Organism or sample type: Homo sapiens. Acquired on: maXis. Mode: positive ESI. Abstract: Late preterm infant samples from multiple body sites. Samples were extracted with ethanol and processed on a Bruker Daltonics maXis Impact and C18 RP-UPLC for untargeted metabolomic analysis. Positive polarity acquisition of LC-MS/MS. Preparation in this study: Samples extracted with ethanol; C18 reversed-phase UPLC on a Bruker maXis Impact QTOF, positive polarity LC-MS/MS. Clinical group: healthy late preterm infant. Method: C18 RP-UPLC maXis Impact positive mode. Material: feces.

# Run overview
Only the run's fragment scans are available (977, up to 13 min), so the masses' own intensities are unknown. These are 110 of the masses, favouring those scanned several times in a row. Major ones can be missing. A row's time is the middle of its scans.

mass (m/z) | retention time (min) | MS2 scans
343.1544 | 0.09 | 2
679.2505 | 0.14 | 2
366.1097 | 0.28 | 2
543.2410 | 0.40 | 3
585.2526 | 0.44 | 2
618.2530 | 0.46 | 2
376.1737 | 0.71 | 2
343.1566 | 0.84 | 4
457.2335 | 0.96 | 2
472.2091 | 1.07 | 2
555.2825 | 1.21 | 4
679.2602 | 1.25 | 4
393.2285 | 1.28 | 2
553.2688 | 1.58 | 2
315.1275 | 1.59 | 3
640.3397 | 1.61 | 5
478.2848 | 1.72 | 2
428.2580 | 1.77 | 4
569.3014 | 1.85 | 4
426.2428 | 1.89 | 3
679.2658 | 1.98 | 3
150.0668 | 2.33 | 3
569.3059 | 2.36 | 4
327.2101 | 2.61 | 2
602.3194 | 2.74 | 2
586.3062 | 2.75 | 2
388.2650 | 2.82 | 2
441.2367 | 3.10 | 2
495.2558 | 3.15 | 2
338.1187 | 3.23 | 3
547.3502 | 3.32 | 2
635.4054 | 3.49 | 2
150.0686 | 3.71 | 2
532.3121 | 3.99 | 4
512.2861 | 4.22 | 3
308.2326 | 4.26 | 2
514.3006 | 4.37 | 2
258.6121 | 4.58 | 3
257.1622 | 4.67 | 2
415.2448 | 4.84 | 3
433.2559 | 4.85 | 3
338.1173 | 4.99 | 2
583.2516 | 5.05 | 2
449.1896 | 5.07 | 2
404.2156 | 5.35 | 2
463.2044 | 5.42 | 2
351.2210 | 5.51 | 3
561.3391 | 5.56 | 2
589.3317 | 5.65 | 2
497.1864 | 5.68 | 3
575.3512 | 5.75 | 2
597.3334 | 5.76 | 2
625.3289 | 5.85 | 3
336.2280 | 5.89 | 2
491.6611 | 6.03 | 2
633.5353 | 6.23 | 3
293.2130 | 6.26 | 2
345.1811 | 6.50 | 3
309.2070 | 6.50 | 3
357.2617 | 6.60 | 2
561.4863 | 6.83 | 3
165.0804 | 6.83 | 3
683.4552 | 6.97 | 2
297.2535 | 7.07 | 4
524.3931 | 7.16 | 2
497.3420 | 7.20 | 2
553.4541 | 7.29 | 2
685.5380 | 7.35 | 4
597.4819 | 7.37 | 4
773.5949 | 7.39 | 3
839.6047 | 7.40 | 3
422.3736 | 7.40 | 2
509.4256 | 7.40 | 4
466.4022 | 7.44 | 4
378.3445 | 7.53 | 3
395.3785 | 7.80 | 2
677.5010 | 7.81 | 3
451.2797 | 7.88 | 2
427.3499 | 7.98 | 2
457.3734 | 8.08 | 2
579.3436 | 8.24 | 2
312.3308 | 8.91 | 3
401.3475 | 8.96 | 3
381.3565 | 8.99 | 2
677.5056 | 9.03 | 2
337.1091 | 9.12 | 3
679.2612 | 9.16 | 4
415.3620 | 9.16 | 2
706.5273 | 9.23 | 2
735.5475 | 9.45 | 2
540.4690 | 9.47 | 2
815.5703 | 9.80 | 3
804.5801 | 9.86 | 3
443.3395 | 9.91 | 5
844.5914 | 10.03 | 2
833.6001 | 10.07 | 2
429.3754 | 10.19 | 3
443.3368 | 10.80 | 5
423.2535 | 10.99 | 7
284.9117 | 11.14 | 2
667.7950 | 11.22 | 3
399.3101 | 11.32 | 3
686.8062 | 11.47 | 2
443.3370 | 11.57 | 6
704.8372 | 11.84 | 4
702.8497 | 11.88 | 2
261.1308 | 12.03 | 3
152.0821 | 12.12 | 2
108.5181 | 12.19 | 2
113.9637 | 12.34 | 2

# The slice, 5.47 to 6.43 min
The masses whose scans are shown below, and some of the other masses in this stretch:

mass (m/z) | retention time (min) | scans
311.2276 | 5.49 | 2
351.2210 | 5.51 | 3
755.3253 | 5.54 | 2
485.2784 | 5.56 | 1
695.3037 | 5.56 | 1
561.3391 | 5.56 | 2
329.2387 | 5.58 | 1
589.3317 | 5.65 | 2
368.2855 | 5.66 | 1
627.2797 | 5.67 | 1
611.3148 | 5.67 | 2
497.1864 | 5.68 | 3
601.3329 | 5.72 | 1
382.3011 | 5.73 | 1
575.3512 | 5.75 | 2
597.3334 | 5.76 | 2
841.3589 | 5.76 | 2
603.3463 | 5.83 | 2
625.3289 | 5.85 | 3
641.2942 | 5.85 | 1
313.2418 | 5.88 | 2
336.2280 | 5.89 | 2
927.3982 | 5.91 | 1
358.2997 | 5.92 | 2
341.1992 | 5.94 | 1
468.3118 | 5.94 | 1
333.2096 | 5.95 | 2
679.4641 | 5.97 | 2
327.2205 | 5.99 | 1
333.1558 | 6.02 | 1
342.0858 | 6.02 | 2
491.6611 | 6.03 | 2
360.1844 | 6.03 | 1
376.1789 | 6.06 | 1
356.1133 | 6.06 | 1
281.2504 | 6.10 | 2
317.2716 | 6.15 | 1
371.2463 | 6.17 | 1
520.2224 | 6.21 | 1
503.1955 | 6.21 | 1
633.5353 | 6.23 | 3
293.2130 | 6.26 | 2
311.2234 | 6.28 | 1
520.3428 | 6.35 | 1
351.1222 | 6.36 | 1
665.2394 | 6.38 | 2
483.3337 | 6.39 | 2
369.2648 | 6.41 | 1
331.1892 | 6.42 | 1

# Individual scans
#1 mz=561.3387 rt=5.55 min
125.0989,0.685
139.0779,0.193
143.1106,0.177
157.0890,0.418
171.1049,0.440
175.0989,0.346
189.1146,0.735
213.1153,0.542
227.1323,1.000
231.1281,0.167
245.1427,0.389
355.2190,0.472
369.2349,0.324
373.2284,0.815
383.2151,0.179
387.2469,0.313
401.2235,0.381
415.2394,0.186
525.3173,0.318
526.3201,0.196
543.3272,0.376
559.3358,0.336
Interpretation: Precursor loses H2O to 543.3272, 2 H2O to 525.3173.

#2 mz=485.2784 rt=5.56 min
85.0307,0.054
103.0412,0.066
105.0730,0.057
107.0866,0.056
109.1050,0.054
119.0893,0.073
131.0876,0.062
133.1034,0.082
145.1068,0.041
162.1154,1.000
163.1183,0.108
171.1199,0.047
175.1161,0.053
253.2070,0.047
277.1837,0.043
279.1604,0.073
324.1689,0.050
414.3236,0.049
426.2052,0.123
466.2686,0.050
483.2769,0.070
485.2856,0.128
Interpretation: Precursor loses C3H9N to 426.2052. Small ions: 85.0307 C4H5O2+.

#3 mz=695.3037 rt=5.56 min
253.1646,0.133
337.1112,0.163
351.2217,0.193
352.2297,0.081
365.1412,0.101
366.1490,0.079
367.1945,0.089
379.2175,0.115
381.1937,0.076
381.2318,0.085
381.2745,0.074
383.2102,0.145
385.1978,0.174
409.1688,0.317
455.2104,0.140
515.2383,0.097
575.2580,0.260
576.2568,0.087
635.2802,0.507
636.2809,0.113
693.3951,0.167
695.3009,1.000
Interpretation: Ranked ion formulas (unconfirmed): C45H43O7+, score 0.11. Precursor loses C6H12O6 to 515.2383.

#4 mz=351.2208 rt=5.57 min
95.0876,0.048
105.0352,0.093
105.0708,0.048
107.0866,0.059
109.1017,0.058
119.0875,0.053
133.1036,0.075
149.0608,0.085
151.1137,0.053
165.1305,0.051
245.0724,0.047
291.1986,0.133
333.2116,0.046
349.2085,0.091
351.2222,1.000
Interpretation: Ion formula probably C20H31O5+. A better scan would help confirm this.
Peaks: 95.0876 C7H11+ | 105.0352 C7H5O+ | 105.0708 C8H9+ | 107.0866 C8H11+ | 109.1017 C8H13+ | 119.0875 C9H11+ | 133.1036 C10H13+ | 149.0608 C9H9O2+ | 151.1137 C10H15O+ | 165.1305 C11H17O+ | 291.1986 C18H27O3+ (loss of C2H4O2) | 333.2116 C20H29O4+ (loss of H2O) | 351.2222 precursor

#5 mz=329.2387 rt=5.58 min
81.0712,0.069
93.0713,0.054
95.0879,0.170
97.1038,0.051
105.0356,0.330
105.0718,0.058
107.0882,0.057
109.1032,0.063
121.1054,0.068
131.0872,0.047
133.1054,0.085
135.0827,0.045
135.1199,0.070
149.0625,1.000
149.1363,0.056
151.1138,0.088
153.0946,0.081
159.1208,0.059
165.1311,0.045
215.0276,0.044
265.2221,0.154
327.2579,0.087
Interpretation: Precursor loses CH2O2 + H2O to 265.2221. Small ions: 109.1032 C8H13+, 107.0882 C8H11+, 97.1038 C7H13+, 95.0879 C7H11+, 93.0713 C7H9+, 81.0712 C6H9+.

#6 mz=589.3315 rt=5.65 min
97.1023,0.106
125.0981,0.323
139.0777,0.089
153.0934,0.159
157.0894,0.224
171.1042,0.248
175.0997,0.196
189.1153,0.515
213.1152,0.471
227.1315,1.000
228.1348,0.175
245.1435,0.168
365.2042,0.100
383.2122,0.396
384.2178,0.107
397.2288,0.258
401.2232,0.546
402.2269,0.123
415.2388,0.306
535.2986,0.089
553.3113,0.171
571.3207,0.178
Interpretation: Ranked ion formulas (unconfirmed): C28H49N2O11+, score 0.08. Precursor loses H2O to 571.3207, 2 H2O to 553.3113. Small ions: 97.1023 C7H13+.

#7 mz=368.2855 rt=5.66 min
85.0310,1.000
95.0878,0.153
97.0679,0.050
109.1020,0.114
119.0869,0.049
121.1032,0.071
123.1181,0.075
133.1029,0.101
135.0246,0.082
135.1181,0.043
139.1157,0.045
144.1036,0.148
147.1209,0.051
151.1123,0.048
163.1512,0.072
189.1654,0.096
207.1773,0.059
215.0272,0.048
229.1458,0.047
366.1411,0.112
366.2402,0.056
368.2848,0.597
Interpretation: Small ions: 163.1512 C12H19+, 121.1032 C9H13+, 95.0878 C7H11+.

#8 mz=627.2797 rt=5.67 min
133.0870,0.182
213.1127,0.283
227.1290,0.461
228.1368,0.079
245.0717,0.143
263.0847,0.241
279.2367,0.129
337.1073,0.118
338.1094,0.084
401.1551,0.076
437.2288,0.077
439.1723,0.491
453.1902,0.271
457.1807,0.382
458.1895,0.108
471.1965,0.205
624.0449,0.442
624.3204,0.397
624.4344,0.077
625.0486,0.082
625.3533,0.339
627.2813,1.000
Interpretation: Unknown.

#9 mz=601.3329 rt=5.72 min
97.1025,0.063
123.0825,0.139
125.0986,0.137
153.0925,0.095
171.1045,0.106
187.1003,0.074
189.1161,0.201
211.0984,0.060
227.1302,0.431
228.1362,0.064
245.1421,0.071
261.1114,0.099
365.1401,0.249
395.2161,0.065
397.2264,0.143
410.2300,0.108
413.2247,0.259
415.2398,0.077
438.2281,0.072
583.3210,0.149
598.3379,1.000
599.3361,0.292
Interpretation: Precursor loses H2O to 583.3210. Small ions: 125.0986 C8H13O+, 97.1025 C7H13+.

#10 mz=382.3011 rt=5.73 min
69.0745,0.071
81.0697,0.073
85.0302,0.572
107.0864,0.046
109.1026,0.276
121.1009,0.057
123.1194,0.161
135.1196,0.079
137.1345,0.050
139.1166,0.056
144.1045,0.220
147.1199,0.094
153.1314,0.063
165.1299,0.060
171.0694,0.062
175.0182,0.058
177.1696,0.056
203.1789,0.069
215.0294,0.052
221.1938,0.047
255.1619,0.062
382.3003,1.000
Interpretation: Ion formula probably C22H40NO4+.
Peaks: 81.0697 C6H9+ | 85.0302 C4H5O2+ | 107.0864 C8H11+ | 109.1026 C8H13+ | 121.1009 C9H13+ | 123.1194 C9H15+ | 135.1196 C10H15+ | 137.1345 C10H17+ | 144.1045 C7H14NO2+ | 165.1299 C11H17O+ | 203.1789 C15H23+ | 221.1938 C15H25O+ | 255.1619 C14H23O4+ | 382.3003 precursor

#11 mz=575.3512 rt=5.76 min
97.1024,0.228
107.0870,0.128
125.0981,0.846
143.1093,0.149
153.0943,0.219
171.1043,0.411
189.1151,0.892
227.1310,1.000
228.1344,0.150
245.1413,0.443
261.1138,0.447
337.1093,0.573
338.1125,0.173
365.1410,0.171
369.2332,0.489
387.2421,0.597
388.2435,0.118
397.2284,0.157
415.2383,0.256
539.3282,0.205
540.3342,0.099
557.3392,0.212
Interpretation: Ion formula probably C29H51O11+.
Peaks: 97.1024 C7H13+ | 107.0870 C8H11+ | 125.0981 C8H13O+ | 143.1093 C8H15O2+ | 171.1043 C9H15O3+ | 189.1151 C9H17O4+ | 227.1310 C12H19O4+ | 245.1413 C12H21O5+ | 261.1138 C15H17O4+ | 369.2332 C20H33O6+ | 387.2421 C20H35O7+ | 397.2284 C21H33O7+ | 415.2383 C21H35O8+ | 539.3282 C29H47O9+ (loss of 2 H2O) | 557.3392 C29H49O10+ (loss of H2O)

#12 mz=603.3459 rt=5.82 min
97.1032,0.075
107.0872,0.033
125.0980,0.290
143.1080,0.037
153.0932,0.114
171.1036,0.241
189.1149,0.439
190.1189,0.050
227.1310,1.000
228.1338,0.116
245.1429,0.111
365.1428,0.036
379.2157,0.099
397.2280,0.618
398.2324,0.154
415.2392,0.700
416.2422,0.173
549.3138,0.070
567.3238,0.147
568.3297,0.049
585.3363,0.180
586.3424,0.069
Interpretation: Ion formula probably C30H51O12+.
Peaks: 97.1032 C7H13+ | 125.0980 C8H13O+ | 153.0932 C9H13O2+ | 171.1036 C9H15O3+ | 189.1149 C9H17O4+ | 227.1310 C12H19O4+ | 245.1429 C12H21O5+ | 379.2157 C21H31O6+ | 397.2280 C21H33O7+ | 415.2392 C21H35O8+ | 549.3138 C30H45O9+ (loss of 3 H2O) | 567.3238 C30H47O10+ (loss of 2 H2O) | 585.3363 C30H49O11+ (loss of H2O)

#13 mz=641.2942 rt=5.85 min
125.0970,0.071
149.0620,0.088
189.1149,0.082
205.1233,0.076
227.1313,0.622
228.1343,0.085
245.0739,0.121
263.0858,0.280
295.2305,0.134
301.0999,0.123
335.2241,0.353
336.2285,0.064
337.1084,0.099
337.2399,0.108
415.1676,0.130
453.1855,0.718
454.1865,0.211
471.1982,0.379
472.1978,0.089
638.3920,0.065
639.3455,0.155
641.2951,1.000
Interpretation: Ion formula probably C30H50KO12+. This ion alone may not settle the call.
Peaks: 125.0970 C8H13O+ | 149.0620 C9H9O2+ | 189.1149 C9H17O4+ | 205.1233 C13H17O2+ | 227.1313 C12H19O4+ | 245.0739 C16H14K+ | 295.2305 C18H31O3+ | 335.2241 C20H31O4+ | 337.2399 C20H33O4+ | 415.1676 C19H27O10+ | 471.1982 C21H36KO9+ | 641.2951 precursor

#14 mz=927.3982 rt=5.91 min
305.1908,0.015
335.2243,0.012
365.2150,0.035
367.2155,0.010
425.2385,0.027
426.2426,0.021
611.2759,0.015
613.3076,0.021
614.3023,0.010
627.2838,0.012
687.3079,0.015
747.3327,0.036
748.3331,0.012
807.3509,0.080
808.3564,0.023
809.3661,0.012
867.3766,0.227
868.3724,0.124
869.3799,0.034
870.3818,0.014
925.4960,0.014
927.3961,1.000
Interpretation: Precursor loses C2H4O2 to 867.3766, C6H12O6 to 747.3327.

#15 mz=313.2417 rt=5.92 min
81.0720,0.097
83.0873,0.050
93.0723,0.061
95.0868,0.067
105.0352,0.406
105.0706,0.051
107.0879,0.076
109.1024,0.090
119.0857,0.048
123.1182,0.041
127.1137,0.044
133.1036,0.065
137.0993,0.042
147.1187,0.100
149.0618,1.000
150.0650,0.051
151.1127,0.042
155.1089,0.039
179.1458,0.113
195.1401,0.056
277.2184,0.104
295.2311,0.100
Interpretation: Likely formula C18H32O4 ([M+H]+, ion C18H33O4+).
Peaks: 81.0720 C6H9+ | 83.0873 C6H11+ | 93.0723 C7H9+ | 95.0868 C7H11+ | 105.0352 C7H5O+ | 105.0706 C8H9+ | 107.0879 C8H11+ | 109.1024 C8H13+ | 119.0857 C9H11+ | 123.1182 C9H15+ | 127.1137 C8H15O+ | 133.1036 C10H13+ | 147.1187 C11H15+ | 149.0618 C9H9O2+ | 151.1127 C10H15O+ | 179.1458 C12H19O+ | 195.1401 C12H19O2+ | 277.2184 C18H29O2+ (loss of 2 H2O) | 295.2311 C18H31O3+ (loss of H2O)

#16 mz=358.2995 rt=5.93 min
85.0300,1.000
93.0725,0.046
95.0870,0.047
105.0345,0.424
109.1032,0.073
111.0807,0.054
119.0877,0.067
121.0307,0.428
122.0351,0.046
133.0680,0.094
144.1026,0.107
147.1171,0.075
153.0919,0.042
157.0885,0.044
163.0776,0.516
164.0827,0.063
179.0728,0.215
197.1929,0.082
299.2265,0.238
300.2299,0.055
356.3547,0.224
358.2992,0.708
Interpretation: Composition C20H40NO4+; not identified further.
Peaks: 85.0300 C4H5O2+ | 95.0870 C7H11+ | 105.0345 C7H5O+ | 109.1032 C8H13+ | 111.0807 C7H11O+ | 119.0877 C9H11+ | 121.0307 C7H5O2+ | 144.1026 C7H14NO2+ | 147.1171 C11H15+ | 153.0919 C9H13O2+ | 157.0885 C8H13O3+ | 163.0776 C10H11O2+ | 197.1929 C13H25O+ | 299.2265 C17H31O4+ (loss of C3H9N) | 358.2992 precursor

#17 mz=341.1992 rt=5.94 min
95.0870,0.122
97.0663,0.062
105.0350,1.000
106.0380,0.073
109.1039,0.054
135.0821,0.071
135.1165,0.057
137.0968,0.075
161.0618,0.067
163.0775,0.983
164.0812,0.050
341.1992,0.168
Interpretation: Ranked ion formulas (unconfirmed): C19H25N4O2+, score 0.14. Small ions: 95.0870 C7H11+.

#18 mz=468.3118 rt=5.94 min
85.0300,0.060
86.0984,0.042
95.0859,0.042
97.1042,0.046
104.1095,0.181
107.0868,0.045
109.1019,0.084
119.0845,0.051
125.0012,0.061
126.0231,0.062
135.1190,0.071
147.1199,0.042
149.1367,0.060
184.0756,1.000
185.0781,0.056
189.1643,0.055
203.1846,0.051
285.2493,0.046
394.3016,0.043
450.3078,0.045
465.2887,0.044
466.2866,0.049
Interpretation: Composition C22H47NO7P+; not identified further. Likely class: Glycerophospholipids.
Peaks: 85.0300 C4H5O2+ | 86.0984 C5H12N+ | 95.0859 C7H11+ | 104.1095 C5H14NO+ | 107.0868 C8H11+ | 109.1019 C8H13+ | 125.0012 C2H6O4P+ | 135.1190 C10H15+ | 189.1643 C14H21+

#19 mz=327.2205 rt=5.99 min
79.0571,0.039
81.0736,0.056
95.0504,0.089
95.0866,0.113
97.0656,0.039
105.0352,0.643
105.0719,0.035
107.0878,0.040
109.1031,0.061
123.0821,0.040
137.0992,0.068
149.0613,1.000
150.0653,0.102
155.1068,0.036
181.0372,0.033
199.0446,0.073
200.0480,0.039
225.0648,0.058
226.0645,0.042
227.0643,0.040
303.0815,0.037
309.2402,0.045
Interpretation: Likely formula C18H30O5 ([M+H]+, ion C18H31O5+).
Peaks: 95.0504 C6H7O+ | 95.0866 C7H11+ | 105.0352 C7H5O+ | 109.1031 C8H13+ | 149.0613 C9H9O2+

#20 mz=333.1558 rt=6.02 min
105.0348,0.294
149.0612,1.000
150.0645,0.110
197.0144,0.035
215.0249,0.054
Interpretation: [M+NH4]+ of C18H18O5; best candidate, uncertain: Diethylene glycol dibenzoate, O=C(OCCOCCOC(=O)c1ccccc1)c1ccccc1. What was isolated is the M+1 isotope of that ion.

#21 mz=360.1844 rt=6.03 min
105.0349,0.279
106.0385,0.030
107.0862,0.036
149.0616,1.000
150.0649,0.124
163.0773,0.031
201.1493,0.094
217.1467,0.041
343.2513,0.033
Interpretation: Ion formula probably C20H26NO5+.
Peaks: 105.0349 C7H5O+ | 149.0616 C9H9O2+ | 201.1493 C11H21O3+ | 217.1467 C11H21O4+

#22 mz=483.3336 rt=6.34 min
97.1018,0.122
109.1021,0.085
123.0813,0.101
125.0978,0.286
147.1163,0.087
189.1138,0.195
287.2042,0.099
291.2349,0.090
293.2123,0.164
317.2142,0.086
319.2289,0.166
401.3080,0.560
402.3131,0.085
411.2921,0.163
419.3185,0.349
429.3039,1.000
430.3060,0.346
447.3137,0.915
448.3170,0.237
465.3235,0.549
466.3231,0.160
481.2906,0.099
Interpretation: Composition C27H47O7+; not identified further.
Peaks: 97.1018 C7H13+ | 109.1021 C8H13+ | 123.0813 C8H11O+ | 125.0978 C8H13O+ | 147.1163 C11H15+ | 189.1138 C9H17O4+ | 291.2349 C19H31O2+ | 293.2123 C18H29O3+ | 319.2289 C20H31O3+ | 401.3080 C26H41O3+ | 411.2921 C27H39O3+ | 419.3185 C26H43O4+ (loss of CH2O2 + H2O) | 429.3039 C27H41O4+ (loss of 3 H2O) | 447.3137 C27H43O5+ (loss of 2 H2O) | 465.3235 C27H45O6+ (loss of H2O)

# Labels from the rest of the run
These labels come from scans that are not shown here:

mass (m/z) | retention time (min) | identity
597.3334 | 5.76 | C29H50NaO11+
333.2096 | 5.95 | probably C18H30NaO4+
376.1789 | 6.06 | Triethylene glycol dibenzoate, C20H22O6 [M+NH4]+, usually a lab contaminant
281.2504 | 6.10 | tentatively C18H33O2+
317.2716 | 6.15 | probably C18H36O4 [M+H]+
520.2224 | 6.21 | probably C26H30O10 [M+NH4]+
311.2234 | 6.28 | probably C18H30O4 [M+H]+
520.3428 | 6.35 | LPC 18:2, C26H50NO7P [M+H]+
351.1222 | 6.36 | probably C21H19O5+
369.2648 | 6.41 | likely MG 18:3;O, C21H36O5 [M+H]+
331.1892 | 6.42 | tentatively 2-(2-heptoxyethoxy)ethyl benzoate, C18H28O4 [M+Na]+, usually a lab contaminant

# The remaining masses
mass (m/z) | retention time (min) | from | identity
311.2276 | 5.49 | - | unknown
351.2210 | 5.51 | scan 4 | tentatively C20H31O5+
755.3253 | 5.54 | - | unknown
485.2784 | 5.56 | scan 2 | unknown
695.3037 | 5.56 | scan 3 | unknown
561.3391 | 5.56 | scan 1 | unknown
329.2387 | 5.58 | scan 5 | unknown
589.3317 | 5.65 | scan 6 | unknown
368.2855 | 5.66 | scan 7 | unknown
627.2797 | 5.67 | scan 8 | unknown
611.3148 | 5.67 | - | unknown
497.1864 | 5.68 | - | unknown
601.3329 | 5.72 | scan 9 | unknown
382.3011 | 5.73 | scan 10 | tentatively C22H40NO4+
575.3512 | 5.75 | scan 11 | tentatively C29H51O11+
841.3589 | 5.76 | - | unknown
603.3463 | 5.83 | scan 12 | tentatively C30H51O12+
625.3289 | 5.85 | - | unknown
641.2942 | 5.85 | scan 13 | tentatively C30H50KO12+
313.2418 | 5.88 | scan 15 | probably C18H32O4 [M+H]+
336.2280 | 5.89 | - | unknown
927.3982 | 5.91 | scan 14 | unknown
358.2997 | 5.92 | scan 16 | C20H40NO4+
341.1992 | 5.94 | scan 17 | unknown
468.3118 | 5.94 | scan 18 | C22H47NO7P+
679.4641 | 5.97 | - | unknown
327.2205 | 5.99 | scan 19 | probably C18H30O5 [M+H]+
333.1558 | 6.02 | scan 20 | perhaps an isotope peak of C18H22NO5+
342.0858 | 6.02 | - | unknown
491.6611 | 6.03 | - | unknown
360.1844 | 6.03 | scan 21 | tentatively C20H26NO5+
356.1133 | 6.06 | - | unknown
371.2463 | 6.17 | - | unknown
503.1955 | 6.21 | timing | probably [M+H]+ of the molecule that gives 520.2224 (C26H30O10)
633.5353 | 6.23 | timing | probably [2M+H]+ of the molecule that gives 317.2716 (C18H36O4)
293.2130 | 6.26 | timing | probably [M+H-H2O]+ of the molecule that gives 311.2234 (C18H30O4)
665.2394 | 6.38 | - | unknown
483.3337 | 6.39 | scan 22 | C27H47O7+

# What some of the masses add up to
- At 6.15 min, 2 masses probably come from one molecule, C18H36O4: 317.2716 [M+H]+ and 633.5353 [2M+H]+.
- At 6.21 min, 2 masses probably come from one molecule, C26H30O10: 520.2224 [M+NH4]+ and 503.1955 [M+H]+.
- At 6.28 min, 2 masses probably come from one molecule, C18H30O4: 311.2234 [M+H]+ and 293.2130 [M+H-H2O]+.